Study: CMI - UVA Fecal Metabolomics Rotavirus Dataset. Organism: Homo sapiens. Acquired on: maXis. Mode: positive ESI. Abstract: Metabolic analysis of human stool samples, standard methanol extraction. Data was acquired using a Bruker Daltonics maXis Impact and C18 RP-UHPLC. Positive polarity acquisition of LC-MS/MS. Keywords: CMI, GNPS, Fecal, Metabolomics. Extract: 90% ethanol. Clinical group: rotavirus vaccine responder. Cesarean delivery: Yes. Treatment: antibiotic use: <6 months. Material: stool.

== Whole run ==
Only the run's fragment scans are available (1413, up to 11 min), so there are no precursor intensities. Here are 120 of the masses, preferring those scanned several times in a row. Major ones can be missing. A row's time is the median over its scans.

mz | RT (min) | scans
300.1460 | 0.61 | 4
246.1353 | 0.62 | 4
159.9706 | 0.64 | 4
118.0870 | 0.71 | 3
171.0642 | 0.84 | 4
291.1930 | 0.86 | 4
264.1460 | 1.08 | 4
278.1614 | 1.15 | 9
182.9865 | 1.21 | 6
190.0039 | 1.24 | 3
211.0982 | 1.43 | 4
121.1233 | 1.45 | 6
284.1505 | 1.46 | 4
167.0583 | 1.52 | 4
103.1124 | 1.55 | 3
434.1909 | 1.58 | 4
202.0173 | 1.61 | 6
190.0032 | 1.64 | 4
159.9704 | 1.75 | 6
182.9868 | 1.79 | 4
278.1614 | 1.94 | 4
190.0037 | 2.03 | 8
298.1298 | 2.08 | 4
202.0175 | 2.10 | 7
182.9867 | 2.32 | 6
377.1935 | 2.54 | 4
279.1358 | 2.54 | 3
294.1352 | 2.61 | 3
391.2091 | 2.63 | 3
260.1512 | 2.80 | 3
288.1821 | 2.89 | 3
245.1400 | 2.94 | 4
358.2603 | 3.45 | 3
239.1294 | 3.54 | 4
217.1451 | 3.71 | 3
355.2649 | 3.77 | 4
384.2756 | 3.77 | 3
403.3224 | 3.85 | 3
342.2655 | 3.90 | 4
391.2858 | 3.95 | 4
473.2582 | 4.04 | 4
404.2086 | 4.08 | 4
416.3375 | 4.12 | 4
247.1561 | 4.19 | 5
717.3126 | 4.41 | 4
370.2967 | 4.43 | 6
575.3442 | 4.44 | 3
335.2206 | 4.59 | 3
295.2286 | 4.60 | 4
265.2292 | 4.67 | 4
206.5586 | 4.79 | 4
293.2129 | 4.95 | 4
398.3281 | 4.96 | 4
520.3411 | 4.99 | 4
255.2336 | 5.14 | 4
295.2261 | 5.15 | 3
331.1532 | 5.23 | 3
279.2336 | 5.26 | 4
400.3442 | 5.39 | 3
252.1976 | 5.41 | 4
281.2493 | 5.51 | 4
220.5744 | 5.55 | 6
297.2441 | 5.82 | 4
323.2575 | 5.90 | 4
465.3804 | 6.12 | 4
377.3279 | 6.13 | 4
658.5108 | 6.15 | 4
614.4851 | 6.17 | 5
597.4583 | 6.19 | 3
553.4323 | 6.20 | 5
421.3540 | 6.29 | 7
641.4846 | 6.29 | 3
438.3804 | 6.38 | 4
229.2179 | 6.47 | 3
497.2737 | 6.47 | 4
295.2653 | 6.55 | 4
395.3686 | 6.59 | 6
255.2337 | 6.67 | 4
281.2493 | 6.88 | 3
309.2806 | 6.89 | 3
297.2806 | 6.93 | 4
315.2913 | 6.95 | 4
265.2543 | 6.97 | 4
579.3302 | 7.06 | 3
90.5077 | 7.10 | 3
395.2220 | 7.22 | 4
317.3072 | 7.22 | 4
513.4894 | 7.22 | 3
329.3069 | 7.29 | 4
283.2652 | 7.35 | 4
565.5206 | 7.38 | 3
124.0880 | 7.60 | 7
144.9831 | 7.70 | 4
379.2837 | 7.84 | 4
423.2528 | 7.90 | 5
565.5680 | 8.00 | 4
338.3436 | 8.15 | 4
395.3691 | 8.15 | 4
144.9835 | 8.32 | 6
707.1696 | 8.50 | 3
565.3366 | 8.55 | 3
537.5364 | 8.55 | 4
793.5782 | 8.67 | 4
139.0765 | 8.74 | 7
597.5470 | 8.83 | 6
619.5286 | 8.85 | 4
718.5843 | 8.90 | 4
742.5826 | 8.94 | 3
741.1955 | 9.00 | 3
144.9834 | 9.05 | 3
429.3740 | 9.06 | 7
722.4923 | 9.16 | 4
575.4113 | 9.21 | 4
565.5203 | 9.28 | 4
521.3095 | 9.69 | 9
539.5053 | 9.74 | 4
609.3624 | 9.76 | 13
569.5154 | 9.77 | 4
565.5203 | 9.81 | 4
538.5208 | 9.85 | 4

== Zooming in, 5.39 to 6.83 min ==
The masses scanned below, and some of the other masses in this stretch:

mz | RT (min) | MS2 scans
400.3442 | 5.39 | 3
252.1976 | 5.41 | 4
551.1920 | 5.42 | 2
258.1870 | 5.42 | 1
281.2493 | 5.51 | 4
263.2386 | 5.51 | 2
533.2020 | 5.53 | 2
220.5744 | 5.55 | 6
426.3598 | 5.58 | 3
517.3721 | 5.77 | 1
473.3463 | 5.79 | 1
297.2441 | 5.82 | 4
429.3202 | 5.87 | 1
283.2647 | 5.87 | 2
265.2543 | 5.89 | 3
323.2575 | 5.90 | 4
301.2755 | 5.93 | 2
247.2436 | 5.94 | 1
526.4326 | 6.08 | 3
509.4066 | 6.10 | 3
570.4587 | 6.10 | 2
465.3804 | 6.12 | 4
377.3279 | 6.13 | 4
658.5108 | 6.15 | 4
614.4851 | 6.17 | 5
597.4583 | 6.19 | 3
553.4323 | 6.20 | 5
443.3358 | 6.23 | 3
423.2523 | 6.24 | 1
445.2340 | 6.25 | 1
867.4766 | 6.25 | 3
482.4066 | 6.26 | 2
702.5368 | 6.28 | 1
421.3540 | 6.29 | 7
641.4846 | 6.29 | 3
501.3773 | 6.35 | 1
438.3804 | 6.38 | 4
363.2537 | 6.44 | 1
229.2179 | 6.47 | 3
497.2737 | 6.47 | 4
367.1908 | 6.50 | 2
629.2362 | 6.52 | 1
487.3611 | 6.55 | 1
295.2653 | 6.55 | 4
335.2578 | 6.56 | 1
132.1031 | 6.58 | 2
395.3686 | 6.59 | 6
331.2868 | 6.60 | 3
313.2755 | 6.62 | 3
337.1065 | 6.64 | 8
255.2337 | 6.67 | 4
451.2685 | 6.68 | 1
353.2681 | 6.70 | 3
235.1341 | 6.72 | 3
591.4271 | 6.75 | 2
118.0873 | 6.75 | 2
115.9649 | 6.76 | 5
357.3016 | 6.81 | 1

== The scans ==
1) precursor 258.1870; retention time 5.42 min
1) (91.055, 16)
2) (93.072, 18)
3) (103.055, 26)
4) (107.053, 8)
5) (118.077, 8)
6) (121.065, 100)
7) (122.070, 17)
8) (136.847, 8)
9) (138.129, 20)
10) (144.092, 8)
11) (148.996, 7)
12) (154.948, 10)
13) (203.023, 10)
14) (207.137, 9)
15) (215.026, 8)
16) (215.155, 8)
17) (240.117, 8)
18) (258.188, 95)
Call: Likely formula C17H23NO ([M+H]+, ion C17H24NO+). Estimated probability 0.80.
Peak formulas, by exact mass:
91.055 C7H7+ (loss of C10H17NO)
93.072 C7H9+ (loss of C10H15NO)
103.055 C8H7+ (loss of C9H17NO)
121.065 C8H9O+ (loss of C9H15N)
138.129 C9H16N+ (loss of C8H8O)
258.188 C17H24NO+ precursor

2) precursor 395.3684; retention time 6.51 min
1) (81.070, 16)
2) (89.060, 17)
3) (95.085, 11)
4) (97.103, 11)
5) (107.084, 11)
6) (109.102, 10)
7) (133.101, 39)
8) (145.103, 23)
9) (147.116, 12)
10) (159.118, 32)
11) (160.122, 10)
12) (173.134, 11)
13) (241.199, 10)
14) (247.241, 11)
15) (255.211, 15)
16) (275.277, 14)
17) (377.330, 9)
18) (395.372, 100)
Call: Ion formula probably C29H47+. Estimated probability 0.80. Class: Steroids and steroid derivatives.
Peak formulas, by exact mass:
81.070 C6H9+
95.085 C7H11+
97.103 C7H13+
109.102 C8H13+
133.101 C10H13+
145.103 C11H13+
159.118 C12H15+
173.134 C13H17+
255.211 C19H27+ (loss of C10H20)
275.277 C20H35+ (loss of C9H12)
395.372 C29H47+ precursor
Ranked candidates:
Ikshusterol, CCC(CCC(C)C1CCC2C3C(O)C=C4CC(O)CCC4(C)C3CCC12C)C(C)C as [M+H-2H2O]+ (15%)
CCC(C=CC(C)C1CCC2C3CC=C4CC=CCC4(C)C3CCC12C)C(C)C as [M+H]+ (6%)
CCC(C=CC(C)C1CCC2C3CC=C4C=CCCC4(C)C3CCC12C)C(C)C as [M+H]+ (5%)
other (74%)

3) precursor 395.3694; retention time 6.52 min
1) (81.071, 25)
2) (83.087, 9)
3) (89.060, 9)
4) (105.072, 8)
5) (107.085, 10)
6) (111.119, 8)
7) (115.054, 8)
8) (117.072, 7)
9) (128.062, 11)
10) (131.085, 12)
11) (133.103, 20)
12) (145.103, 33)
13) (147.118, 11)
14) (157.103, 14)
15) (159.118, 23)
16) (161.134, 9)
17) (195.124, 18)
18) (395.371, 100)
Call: Likely formula C29H50O2 ([M+H-2H2O]+, ion C29H47+). Estimated probability 0.78. Class: Steroids and steroid derivatives.
Peak formulas, by exact mass:
81.071 C6H9+
83.087 C6H11+
105.072 C8H9+
107.085 C8H11+
111.119 C8H15+
115.054 C9H7+
117.072 C9H9+
131.085 C10H11+
133.103 C10H13+
145.103 C11H13+
147.118 C11H15+
157.103 C12H13+
159.118 C12H15+
161.134 C12H17+
395.371 C29H47+ precursor

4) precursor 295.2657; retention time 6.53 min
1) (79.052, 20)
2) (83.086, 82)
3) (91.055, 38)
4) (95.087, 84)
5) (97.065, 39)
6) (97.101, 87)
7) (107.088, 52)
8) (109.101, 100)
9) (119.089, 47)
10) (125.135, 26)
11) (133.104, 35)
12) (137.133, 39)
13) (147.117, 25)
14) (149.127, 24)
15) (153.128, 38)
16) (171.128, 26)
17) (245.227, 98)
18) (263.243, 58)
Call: Likely formula C19H34O2 ([M+H]+, ion C19H35O2+). Estimated probability 0.74. Class: Fatty Acyls.
Peak formulas, by exact mass:
83.086 C6H11+
91.055 C7H7+
95.087 C7H11+
97.065 C6H9O+ (loss of C13H26O)
97.101 C7H13+ (loss of C12H22O2)
109.101 C8H13+ (loss of C11H22O2)
125.135 C9H17+ (loss of C10H18O2)
137.133 C10H17+ (loss of C9H18O2)
147.117 C11H15+
153.128 C10H17O+ (loss of C9H18O)
245.227 C18H29+

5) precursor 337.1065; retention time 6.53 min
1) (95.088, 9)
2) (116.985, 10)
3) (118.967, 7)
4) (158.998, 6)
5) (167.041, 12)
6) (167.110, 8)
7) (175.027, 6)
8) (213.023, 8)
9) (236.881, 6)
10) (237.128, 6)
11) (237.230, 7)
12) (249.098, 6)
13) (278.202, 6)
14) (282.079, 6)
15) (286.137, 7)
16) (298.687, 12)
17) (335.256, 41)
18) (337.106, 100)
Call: Ion formula probably C18H18NaO5+. Another ion of the same compound would help confirm this.

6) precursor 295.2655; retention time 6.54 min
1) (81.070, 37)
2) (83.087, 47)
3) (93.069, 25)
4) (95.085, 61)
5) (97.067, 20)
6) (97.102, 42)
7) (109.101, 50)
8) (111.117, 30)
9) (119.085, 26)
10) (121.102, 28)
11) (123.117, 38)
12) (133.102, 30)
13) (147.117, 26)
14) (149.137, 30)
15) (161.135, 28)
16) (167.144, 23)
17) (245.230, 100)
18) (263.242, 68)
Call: Likely formula C19H34O2 ([M+H]+, ion C19H35O2+). Estimated probability 0.83. Class: Fatty Acyls.
Peak formulas, by exact mass:
81.070 C6H9+
83.087 C6H11+
95.085 C7H11+
97.102 C7H13+ (loss of C12H22O2)
109.101 C8H13+ (loss of C11H22O2)
111.117 C8H15+ (loss of C11H20O2)
119.085 C9H11+
121.102 C9H13+ (loss of C10H22O2)
123.117 C9H15+ (loss of C10H20O2)
133.102 C10H13+
147.117 C11H15+
167.144 C11H19O+ (loss of C8H16O)
245.230 C18H29+

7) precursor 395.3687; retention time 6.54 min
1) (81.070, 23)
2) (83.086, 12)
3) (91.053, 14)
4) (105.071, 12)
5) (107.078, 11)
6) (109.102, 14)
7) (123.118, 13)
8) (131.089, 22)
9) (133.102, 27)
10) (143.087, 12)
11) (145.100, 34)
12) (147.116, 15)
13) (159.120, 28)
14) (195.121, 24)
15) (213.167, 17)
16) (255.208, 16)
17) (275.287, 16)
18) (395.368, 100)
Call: Ion formula probably C29H47+.

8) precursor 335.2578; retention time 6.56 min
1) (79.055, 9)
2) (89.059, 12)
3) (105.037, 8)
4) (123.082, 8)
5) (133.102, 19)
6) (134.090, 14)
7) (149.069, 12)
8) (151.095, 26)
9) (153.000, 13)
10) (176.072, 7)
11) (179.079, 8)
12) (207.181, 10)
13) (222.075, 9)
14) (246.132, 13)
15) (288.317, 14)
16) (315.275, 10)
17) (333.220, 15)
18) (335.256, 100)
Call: Ion formula probably C19H36NaO3+. Another ion of the same compound would help confirm this.

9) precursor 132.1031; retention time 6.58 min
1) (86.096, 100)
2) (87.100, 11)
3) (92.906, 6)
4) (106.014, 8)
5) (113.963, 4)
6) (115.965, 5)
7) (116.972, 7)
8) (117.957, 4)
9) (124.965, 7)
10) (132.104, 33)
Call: Tentatively Leucine, CC(C)CC(N)C(=O)O or a related isomer (C6H13NO2, [M+H]+). Estimated probability 0.51. Class: Carboxylic acids and derivatives.
Peak formulas, by exact mass:
86.096 C5H12N+ (loss of CH2O2)
132.104 C6H14NO2+ precursor

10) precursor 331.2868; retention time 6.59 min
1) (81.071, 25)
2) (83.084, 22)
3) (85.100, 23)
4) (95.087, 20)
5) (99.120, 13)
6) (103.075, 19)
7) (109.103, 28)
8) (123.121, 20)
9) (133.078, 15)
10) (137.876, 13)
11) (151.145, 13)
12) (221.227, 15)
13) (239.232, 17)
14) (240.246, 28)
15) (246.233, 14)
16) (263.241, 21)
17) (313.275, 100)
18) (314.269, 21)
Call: The ion is C19H39O4+.

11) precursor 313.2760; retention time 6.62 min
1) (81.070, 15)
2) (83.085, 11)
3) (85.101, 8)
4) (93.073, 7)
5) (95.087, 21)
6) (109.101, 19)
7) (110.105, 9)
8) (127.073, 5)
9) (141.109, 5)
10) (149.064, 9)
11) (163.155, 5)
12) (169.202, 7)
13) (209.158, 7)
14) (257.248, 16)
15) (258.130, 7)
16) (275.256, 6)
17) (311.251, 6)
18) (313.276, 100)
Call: Ion formula probably C19H37O3+.

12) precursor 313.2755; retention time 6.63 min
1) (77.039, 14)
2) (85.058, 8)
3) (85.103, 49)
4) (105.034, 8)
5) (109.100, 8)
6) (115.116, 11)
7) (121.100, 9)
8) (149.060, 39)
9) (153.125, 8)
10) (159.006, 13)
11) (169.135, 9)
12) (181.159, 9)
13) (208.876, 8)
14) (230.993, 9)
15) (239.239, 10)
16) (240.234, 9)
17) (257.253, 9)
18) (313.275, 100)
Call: Ion formula probably C19H37O3+.

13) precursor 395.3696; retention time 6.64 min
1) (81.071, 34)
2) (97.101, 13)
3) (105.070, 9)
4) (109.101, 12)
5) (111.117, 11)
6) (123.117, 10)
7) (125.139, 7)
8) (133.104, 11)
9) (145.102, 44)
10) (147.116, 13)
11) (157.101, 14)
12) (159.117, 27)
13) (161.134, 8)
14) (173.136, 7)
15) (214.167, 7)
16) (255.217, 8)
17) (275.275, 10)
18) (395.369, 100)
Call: Ion formula probably C29H47+. Estimated probability 0.76.
Peak formulas, by exact mass:
81.071 C6H9+
97.101 C7H13+
105.070 C8H9+
111.117 C8H15+
123.117 C9H15+
145.102 C11H13+
159.117 C12H15+
161.134 C12H17+
275.275 C20H35+ (loss of C9H12)
395.369 C29H47+ precursor
Ranked candidates:
CCC(CCC(C)C1CCC2C3C=CC4=CC=CCC4(C)C3CCC12C)C(C)C as [M+H]+ (20%)
Ikshusterol, CCC(CCC(C)C1CCC2C3C(O)C=C4CC(O)CCC4(C)C3CCC12C)C(C)C as [M+H-2H2O]+ (9%)
other (71%)

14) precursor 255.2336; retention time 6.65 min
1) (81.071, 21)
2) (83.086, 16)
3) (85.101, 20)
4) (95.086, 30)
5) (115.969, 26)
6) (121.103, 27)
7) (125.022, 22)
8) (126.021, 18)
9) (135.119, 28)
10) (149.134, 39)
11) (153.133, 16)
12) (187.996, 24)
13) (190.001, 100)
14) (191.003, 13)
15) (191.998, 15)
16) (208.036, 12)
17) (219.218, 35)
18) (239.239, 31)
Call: Ion formula probably C16H31O2+. Much of the strong signal is not assigned to this ion.

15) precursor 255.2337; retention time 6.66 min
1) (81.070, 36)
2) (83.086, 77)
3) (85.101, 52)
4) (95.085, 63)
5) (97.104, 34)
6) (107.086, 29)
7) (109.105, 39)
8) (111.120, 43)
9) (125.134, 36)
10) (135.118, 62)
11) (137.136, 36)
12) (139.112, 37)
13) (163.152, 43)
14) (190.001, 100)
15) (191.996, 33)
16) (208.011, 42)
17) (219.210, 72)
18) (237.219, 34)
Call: The ion is C16H31O2+. Much of the strong signal is not assigned to this ion.

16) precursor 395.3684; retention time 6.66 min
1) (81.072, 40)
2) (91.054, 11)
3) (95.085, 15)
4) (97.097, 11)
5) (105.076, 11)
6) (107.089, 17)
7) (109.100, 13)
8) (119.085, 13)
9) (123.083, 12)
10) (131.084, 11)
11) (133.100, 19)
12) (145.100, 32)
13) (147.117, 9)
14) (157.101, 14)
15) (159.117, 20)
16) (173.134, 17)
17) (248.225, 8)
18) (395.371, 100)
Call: Ion formula probably C29H47+.

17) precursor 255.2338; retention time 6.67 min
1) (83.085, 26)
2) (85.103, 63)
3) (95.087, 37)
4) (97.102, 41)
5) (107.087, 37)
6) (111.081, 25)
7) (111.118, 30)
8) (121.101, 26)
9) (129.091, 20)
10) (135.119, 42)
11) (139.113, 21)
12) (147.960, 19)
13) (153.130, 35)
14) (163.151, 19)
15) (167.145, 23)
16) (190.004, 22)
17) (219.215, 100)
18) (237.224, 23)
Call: The ion is C16H31O2+. Estimated probability 0.99.
Peak formulas, by exact mass:
83.085 C6H11+ (loss of C10H20O2)
85.103 C6H13+ (loss of C10H18O2)
95.087 C7H11+ (loss of C9H20O2)
97.102 C7H13+ (loss of C9H18O2)
107.087 C8H11+
111.081 C7H11O+ (loss of C9H20O)
111.118 C8H15+ (loss of C8H16O2)
121.101 C9H13+
129.091 C7H13O2+ (loss of C9H18)
135.119 C10H15+
139.113 C9H15O+ (loss of C7H16O)
153.130 C10H17O+ (loss of C6H14O)
167.145 C11H19O+ (loss of C5H12O)
237.224 C16H29O+ (loss of H2O)
Ranked candidates:
3-Hydroxyhexadecanoic acid, CCCCCCCCCCCCCC(O)CC(=O)O as [M+H-H2O]+ (6%)
5-hexadecanolide, CCCCCCCCCCCC1CCCC(=O)O1 as [M+H]+ (5%)
16-hydroxypalmitic acid, O=C(O)CCCCCCCCCCCCCCCO as [M+H-H2O]+ (3%)
other (86%)

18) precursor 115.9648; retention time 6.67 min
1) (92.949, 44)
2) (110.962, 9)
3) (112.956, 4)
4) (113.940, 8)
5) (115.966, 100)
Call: Reads as inorganic or metal-containing ion. This scan alone may not settle the call. Estimated probability 0.72.

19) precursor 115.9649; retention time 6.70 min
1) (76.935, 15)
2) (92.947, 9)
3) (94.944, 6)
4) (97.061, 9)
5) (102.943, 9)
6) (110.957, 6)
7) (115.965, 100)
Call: Reads as inorganic or metal-containing ion. Estimated probability 0.80.

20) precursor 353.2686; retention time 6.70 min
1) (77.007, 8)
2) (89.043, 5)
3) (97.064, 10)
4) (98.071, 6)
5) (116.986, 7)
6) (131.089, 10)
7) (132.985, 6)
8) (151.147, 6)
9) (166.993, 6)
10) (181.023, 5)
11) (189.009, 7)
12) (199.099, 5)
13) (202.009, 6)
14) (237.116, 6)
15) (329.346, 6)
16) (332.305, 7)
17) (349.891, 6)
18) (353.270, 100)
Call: The ion is C19H38NaO4+. Another ion of the same compound would help confirm this.

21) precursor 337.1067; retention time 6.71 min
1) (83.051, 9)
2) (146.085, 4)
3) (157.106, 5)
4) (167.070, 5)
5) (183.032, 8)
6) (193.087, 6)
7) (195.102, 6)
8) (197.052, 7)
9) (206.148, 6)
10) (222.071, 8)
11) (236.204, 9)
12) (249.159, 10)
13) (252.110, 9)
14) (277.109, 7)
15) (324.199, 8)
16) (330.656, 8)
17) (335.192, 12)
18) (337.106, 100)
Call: Ion formula probably C18H18NaO5+. This scan alone may not settle the call.

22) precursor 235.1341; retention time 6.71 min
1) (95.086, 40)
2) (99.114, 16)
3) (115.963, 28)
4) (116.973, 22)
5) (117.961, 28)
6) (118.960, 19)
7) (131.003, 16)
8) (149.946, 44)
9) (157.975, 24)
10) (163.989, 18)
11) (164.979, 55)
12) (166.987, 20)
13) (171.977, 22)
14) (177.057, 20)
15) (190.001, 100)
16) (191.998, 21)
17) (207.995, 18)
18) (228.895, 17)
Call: Ion formula probably C14H19O3+. Much of the strong signal is not assigned to this ion.

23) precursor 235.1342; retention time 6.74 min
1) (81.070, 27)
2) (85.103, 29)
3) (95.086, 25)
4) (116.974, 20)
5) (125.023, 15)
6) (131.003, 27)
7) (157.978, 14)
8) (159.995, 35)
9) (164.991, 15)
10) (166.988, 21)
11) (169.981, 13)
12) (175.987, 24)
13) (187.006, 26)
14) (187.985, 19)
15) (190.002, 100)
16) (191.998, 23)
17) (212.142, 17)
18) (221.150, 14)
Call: Ion formula probably C14H19O3+. Much of the strong signal is not assigned to this ion.

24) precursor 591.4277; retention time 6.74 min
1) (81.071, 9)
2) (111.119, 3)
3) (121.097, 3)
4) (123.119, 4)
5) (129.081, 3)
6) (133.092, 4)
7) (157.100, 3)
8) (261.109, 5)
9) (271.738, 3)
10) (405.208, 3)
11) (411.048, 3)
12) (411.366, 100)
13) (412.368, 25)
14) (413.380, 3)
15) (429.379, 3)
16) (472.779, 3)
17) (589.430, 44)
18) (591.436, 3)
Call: Likely formula C35H58O7 ([M+H]+, ion C35H59O7+). Estimated probability 0.89.
Peak formulas, by exact mass:
81.071 C6H9+
411.366 C29H47O+ (loss of C6H12O6)
Ranked candidates for C35H58O7 [M+H]+:
CCC(CCC(C)C1CCC2C3C(=O)C=C4CC(OC5OC(CO)C(O)C(O)C5O)CCC4(C)C3CCC12C)C(C)C (47%)
other (53%)

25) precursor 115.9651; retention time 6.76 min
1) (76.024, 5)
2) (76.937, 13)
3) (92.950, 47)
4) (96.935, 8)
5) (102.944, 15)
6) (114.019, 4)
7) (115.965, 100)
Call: Reads as inorganic or metal-containing ion. Estimated probability 0.80.

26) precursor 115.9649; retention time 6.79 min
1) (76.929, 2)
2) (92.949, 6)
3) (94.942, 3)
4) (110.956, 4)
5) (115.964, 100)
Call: Reads as inorganic or metal-containing ion. This scan alone may not settle the call. Estimated probability 0.78.

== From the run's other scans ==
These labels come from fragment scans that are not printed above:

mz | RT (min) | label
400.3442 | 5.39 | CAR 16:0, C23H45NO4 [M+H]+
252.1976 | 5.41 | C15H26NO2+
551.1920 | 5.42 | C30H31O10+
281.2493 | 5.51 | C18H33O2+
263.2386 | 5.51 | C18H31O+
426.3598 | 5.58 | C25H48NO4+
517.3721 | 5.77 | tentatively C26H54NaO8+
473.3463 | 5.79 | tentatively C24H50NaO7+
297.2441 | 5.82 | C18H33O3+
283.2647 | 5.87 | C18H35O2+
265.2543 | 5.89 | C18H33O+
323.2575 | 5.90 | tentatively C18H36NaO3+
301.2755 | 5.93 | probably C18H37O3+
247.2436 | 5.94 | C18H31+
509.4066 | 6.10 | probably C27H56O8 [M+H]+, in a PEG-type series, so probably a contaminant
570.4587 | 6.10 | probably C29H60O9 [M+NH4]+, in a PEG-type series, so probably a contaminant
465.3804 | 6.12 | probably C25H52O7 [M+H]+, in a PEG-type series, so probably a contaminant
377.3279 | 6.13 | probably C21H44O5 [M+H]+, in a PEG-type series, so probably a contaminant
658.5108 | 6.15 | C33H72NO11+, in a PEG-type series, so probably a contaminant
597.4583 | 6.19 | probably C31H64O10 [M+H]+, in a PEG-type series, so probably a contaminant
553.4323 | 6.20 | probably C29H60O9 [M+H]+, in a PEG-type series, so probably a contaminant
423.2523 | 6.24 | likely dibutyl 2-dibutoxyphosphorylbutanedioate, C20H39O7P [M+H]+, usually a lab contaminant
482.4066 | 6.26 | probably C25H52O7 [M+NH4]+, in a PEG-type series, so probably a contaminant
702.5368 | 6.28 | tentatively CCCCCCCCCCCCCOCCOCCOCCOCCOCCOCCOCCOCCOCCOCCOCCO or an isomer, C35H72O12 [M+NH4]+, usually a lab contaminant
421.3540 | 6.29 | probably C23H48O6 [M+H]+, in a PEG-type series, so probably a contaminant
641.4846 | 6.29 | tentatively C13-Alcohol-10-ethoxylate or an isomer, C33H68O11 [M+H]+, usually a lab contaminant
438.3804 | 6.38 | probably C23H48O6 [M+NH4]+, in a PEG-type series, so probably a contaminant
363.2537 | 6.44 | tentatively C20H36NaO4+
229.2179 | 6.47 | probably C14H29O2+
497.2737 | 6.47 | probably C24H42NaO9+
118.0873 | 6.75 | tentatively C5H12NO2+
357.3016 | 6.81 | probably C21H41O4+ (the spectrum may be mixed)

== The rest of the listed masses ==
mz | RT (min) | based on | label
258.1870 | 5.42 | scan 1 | probably C17H23NO [M+H]+
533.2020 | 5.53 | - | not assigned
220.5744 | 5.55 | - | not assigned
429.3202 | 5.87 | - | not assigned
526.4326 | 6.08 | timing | probably [M+NH4]+ of the molecule that gives 509.4066 (C27H56O8), in a PEG-type series, so probably a contaminant
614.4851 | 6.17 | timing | probably [M+NH4]+ of the molecule that gives 597.4583 (C31H64O10), in a PEG-type series, so probably a contaminant
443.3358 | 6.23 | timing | probably [M+Na]+ of the molecule that gives 421.3540 (C23H48O6), in a PEG-type series, so probably a contaminant
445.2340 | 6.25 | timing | probably [M+Na]+ of the molecule that gives 423.2523 (likely dibutyl 2-dibutoxyphosphorylbutanedioate), usually a lab contaminant
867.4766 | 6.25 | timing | probably [2M+Na]+ of the molecule that gives 423.2523 (likely dibutyl 2-dibutoxyphosphorylbutanedioate), usually a lab contaminant
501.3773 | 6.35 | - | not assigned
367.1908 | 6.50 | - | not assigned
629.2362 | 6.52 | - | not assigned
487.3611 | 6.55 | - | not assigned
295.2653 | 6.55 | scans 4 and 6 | probably C19H34O2 [M+H]+
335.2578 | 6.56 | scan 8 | tentatively C19H36NaO3+
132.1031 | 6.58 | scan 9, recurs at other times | tentatively Leucine or an isomer, C6H13NO2 [M+H]+ (perhaps background, or a peak's tail)
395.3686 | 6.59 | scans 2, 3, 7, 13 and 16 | probably C29H50O2 [M+H-2H2O]+
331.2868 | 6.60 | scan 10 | probably C19H39O4+
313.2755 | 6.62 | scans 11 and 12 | tentatively C19H37O3+
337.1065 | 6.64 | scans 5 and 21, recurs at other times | tentatively C18H18NaO5+ (perhaps background, or a peak's tail)
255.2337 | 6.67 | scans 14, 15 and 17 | tentatively C16H31O2+ (the spectrum may be mixed)
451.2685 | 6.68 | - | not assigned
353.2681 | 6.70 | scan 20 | probably C19H38NaO4+
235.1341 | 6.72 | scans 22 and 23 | tentatively C14H19O3+ (the spectrum may be mixed)
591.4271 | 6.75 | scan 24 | probably C35H58O7 [M+H]+
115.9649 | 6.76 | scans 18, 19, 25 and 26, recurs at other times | probably an inorganic or metal-containing ion (perhaps background, or a peak's tail)

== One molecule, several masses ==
- At 6.10 min, 2 masses probably come from one molecule, C27H56O8, in a PEG-type series, so probably a contaminant: 509.4066 [M+H]+ and 526.4326 [M+NH4]+.
- At 6.19 min, 2 masses probably come from one molecule, C31H64O10, in a PEG-type series, so probably a contaminant: 597.4583 [M+H]+ and 614.4851 [M+NH4]+.
- At 6.24 min, 3 masses probably come from one molecule, likely dibutyl 2-dibutoxyphosphorylbutanedioate (C20H39O7P), usually a lab contaminant: 423.2523 [M+H]+, 445.2340 [M+Na]+ and 867.4766 [2M+Na]+.
- At 6.29 min, 2 masses probably come from one molecule, C23H48O6, in a PEG-type series, so probably a contaminant: 421.3540 [M+H]+ and 443.3358 [M+Na]+.